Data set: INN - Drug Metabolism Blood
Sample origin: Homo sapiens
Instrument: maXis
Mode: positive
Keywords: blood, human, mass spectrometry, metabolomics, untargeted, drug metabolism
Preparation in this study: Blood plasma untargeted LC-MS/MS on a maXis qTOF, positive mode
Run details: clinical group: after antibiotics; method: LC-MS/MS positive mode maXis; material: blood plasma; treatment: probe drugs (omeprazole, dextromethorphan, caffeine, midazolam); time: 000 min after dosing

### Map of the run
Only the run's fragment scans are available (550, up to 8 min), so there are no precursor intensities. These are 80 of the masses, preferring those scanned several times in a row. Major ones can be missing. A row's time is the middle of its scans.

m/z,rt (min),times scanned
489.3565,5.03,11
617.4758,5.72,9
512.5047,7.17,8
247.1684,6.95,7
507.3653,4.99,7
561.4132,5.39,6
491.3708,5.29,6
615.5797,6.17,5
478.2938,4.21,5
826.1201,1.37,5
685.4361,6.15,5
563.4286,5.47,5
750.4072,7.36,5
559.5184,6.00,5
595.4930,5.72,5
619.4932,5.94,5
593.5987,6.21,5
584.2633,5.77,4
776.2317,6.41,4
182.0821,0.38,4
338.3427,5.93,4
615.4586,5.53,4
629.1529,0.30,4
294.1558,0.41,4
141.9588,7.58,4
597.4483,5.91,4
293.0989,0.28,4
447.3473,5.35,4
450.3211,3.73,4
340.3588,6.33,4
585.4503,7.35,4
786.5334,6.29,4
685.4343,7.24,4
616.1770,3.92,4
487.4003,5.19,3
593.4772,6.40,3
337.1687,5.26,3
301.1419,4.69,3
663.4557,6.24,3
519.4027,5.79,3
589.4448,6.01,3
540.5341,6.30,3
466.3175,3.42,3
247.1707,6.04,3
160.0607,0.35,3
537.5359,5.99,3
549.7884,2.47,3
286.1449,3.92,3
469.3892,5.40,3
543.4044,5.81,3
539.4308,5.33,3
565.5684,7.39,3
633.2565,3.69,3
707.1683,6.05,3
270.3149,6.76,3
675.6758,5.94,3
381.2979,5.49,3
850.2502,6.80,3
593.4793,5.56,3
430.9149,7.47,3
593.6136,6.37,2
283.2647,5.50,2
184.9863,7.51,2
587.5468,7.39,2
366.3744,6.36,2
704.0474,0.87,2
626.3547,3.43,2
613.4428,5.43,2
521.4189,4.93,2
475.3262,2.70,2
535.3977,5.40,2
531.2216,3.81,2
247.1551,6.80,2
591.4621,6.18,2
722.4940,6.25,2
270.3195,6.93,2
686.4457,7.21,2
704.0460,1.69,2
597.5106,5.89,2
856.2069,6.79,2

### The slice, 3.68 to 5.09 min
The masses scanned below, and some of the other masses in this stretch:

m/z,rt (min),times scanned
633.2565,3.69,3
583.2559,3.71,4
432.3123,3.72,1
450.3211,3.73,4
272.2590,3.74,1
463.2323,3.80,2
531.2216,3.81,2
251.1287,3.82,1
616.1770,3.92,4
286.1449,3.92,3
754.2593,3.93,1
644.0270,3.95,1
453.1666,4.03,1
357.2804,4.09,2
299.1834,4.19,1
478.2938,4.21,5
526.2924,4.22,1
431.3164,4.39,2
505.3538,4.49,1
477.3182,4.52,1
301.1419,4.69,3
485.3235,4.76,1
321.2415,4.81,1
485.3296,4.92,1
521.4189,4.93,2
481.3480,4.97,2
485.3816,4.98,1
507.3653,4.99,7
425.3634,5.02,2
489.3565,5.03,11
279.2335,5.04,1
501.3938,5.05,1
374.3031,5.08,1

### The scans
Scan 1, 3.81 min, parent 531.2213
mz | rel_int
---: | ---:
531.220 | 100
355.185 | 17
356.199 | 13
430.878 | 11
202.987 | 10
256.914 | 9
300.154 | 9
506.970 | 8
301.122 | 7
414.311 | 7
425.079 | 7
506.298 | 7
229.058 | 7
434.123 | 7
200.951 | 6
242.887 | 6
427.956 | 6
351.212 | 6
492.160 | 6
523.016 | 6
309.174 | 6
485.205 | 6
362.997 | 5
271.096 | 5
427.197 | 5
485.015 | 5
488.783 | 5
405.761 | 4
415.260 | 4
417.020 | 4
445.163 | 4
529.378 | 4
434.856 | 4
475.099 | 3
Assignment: Mass differences fit C6H8O6 to 355.185. Fragments: 355.185 C20H28NaO4+, 301.122 C12H22NaO7+. Ion formula probably C26H36NaO10+.

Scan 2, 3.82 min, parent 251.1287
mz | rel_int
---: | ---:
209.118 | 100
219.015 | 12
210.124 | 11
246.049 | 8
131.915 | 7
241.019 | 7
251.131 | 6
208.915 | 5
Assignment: Mass differences fit C2H2O to 209.118. Ion formula probably C14H19O4+.
Ranked candidates: CCCCCc1oc(CCC(=O)O)c(C(=O)O)c1C as [M+H-H2O]+: 11%; (3-acetyloxy-2,4,5,6-tetramethylphenyl) acetate, CC(=O)Oc1c(C)c(C)c(C)c(OC(C)=O)c1C as [M+H]+: 5%; none of these: 84%

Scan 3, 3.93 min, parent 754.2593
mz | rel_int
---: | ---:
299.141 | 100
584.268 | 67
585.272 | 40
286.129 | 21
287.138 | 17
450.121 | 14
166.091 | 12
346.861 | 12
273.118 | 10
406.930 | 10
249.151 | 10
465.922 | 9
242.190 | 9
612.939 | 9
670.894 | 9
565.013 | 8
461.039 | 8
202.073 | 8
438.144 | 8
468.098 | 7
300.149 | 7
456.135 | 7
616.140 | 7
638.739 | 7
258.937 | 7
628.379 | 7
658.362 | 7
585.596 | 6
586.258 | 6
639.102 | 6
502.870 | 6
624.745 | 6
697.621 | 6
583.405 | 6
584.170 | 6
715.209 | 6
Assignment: Formula candidates: C27H48NO23+ 0.19. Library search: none.

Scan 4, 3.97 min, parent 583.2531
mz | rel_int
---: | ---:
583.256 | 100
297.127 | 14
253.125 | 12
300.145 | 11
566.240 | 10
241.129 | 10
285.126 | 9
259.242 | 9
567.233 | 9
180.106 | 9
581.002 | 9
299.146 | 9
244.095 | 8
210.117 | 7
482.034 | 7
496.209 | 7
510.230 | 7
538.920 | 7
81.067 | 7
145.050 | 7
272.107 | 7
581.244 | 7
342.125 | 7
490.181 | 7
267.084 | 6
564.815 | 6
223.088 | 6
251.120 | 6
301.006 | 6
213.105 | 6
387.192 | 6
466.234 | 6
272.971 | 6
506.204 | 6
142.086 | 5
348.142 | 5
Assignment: Ion formula probably C33H35N4O6+. This scan alone may not settle the call.

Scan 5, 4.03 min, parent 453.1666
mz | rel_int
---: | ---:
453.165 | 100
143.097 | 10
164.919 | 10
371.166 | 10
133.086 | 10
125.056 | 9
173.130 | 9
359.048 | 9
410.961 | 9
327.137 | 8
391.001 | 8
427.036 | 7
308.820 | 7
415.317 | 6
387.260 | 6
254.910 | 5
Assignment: Ion formula probably C24H30KO6+. Another ion of the same compound would help confirm this.

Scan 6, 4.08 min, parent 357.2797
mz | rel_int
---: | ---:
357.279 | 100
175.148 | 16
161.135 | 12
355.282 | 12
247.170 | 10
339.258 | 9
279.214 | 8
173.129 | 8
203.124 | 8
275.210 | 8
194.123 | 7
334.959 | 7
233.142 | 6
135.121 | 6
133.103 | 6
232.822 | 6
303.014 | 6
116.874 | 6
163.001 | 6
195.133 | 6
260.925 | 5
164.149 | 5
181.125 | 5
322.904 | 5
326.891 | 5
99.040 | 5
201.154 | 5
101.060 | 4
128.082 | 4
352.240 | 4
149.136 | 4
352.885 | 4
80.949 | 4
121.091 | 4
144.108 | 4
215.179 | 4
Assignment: Fragment formulas: 279.214 C21H27+, 247.170 C16H23O2+, 175.148 C13H19+, 133.103 C10H13+. Ion formula probably C24H37O2+.

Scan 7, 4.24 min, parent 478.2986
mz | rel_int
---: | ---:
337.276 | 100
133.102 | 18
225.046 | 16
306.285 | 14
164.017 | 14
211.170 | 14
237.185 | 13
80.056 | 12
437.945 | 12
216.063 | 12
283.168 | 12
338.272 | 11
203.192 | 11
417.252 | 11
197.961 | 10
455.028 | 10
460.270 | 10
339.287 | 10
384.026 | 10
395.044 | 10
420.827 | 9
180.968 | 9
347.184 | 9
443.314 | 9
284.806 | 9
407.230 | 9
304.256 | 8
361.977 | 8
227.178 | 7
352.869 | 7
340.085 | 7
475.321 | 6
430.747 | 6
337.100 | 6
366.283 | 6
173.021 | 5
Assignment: Mass differences fit C2H8NO4P to 337.276. Tentatively the lipid LPE 18:2 (C23H44NO7P, [M+H]+). This scan alone may not settle the call.

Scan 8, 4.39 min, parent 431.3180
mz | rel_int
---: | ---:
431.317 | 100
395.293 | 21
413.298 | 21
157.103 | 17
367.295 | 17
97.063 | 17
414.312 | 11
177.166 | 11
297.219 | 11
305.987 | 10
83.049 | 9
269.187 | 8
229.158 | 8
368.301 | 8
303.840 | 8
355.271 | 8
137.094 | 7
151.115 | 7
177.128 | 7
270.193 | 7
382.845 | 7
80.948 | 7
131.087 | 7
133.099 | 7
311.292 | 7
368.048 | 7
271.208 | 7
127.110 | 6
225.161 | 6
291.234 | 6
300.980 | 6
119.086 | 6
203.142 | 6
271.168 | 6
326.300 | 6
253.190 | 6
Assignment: Peaks explained: 395.293 C27H39O2+, 367.295 C26H39O+, 157.103 C12H13+, 97.063 C6H9O+. Ion formula probably C27H43O4+.

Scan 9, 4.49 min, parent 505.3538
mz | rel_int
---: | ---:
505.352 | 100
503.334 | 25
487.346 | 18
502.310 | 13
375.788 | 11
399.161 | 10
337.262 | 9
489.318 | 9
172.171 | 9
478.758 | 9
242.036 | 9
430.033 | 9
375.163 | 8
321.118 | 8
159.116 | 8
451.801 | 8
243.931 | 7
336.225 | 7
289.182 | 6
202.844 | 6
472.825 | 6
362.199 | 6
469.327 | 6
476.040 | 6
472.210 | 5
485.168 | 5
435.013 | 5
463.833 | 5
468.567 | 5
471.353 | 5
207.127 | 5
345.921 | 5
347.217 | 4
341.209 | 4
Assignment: Mass differences fit H2O to 487.346. Ion formula probably C28H50NaO6+. This scan alone may not settle the call.

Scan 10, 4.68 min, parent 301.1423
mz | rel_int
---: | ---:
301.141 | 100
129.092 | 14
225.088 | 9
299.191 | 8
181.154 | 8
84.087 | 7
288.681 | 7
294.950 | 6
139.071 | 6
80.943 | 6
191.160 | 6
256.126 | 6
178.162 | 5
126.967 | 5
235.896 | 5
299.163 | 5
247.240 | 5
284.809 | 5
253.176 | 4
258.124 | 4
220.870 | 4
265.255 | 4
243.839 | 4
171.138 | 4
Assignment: Ion formula probably C16H22NaO4+. This scan alone may not settle the call.

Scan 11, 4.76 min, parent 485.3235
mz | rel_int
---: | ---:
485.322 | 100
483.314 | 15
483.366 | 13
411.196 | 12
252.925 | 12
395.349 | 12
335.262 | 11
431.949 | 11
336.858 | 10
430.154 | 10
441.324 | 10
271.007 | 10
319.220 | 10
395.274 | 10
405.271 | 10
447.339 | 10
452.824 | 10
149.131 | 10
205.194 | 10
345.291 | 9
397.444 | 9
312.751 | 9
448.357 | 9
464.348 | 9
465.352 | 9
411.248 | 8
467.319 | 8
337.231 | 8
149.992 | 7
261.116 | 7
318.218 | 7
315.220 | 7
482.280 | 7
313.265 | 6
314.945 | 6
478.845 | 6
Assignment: Ion formula probably C28H46NaO5+. Another ion of the same compound would help confirm this. Much of the strong signal is not assigned to this ion.

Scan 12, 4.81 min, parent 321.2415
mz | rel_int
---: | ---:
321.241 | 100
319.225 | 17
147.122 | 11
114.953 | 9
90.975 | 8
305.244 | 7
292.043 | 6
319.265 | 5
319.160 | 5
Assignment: The ion is C20H33O3+. This scan alone may not settle the call.

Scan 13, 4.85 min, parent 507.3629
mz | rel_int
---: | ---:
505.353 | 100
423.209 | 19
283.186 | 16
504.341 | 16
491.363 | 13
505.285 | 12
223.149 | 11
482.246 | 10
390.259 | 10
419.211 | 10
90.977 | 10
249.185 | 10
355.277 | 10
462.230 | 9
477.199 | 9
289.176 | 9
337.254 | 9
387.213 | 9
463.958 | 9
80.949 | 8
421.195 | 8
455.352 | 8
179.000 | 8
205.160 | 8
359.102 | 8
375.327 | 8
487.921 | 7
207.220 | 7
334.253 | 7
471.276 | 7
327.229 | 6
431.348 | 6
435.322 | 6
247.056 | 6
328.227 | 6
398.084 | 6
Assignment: Ion formula probably C28H52NaO6+. This scan alone may not settle the call.

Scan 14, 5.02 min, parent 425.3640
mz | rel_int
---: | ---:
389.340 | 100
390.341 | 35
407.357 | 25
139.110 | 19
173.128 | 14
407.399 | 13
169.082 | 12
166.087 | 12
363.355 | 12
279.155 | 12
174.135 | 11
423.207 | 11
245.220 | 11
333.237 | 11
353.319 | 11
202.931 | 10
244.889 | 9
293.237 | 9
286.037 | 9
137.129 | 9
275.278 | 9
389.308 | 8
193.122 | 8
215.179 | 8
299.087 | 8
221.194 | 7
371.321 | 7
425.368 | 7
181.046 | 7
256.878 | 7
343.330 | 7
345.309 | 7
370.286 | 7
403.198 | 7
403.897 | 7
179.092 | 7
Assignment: Mass differences fit 2 H2O to 389.340. Fragment formulas: 389.340 C26H45O2+, 139.110 C9H15O+. Ion formula probably C26H49O4+.

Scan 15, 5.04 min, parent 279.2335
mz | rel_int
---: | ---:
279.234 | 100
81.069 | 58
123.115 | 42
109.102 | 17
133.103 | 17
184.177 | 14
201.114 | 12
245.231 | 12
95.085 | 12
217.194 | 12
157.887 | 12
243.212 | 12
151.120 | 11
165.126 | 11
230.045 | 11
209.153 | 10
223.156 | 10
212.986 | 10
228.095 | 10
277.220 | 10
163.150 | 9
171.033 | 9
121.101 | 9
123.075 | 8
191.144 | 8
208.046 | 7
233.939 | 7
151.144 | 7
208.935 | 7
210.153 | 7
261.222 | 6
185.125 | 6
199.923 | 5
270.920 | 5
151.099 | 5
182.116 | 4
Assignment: Mass differences fit H2O to 261.222, 2 H2O to 243.212. Assigned product ions: 133.103 C10H13+, 123.115 C9H15+, 109.102 C8H13+, 81.069 C6H9+. Ion formula probably C18H31O2+.

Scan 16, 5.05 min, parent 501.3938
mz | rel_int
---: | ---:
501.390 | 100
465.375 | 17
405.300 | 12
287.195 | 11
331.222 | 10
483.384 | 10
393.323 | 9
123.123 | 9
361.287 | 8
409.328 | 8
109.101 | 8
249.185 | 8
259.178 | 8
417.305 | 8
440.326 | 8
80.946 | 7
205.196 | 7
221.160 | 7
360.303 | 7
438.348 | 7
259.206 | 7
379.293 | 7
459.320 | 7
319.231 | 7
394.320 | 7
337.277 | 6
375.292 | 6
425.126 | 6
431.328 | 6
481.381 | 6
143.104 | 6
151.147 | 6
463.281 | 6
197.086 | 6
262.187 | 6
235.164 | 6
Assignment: Mass differences fit H2O to 483.384, 2 H2O to 465.375. Fragment formulas: 483.384 C32H51O3+, 465.375 C32H49O2+, 409.328 C25H45O4+, 405.300 C25H41O4+. Ion formula probably C32H53O4+.

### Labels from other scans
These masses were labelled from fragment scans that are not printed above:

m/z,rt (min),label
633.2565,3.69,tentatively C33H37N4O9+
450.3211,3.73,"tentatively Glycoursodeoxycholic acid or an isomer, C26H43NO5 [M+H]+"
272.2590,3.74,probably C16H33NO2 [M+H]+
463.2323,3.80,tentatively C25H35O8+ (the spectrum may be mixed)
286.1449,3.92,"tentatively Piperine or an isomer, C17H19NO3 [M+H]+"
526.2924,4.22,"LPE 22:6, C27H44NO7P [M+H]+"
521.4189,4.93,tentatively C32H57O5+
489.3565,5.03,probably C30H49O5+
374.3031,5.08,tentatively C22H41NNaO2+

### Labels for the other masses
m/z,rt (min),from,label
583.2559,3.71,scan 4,tentatively C33H35N4O6+
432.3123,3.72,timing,probably [M+H-H2O]+ of the molecule that gives 450.3211 (tentatively Glycoursodeoxycholic acid or an isomer)
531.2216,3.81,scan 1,tentatively C26H36NaO10+
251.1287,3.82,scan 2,tentatively C14H19O4+
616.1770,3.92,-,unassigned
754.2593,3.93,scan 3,unassigned
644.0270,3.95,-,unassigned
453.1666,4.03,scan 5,tentatively C24H30KO6+
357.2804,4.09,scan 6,tentatively C24H37O2+
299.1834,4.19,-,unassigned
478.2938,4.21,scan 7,"tentatively LPE 18:2, C23H44NO7P [M+H]+"
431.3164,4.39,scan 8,tentatively C27H43O4+
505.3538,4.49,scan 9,tentatively C28H50NaO6+
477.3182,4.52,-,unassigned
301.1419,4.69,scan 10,tentatively C16H22NaO4+
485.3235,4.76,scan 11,tentatively C28H46NaO5+ (the spectrum may be mixed)
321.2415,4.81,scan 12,probably C20H33O3+
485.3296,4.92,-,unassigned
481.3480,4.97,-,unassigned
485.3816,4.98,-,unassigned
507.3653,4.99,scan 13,tentatively C28H52NaO6+
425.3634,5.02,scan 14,tentatively C26H49O4+
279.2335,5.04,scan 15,tentatively C18H31O2+
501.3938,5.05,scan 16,tentatively C32H53O4+

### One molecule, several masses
- At 3.73 min, 2 masses probably come from one molecule, tentatively Glycoursodeoxycholic acid or an isomer (C26H43NO5): 450.3211 [M+H]+ and 432.3123 [M+H-H2O]+.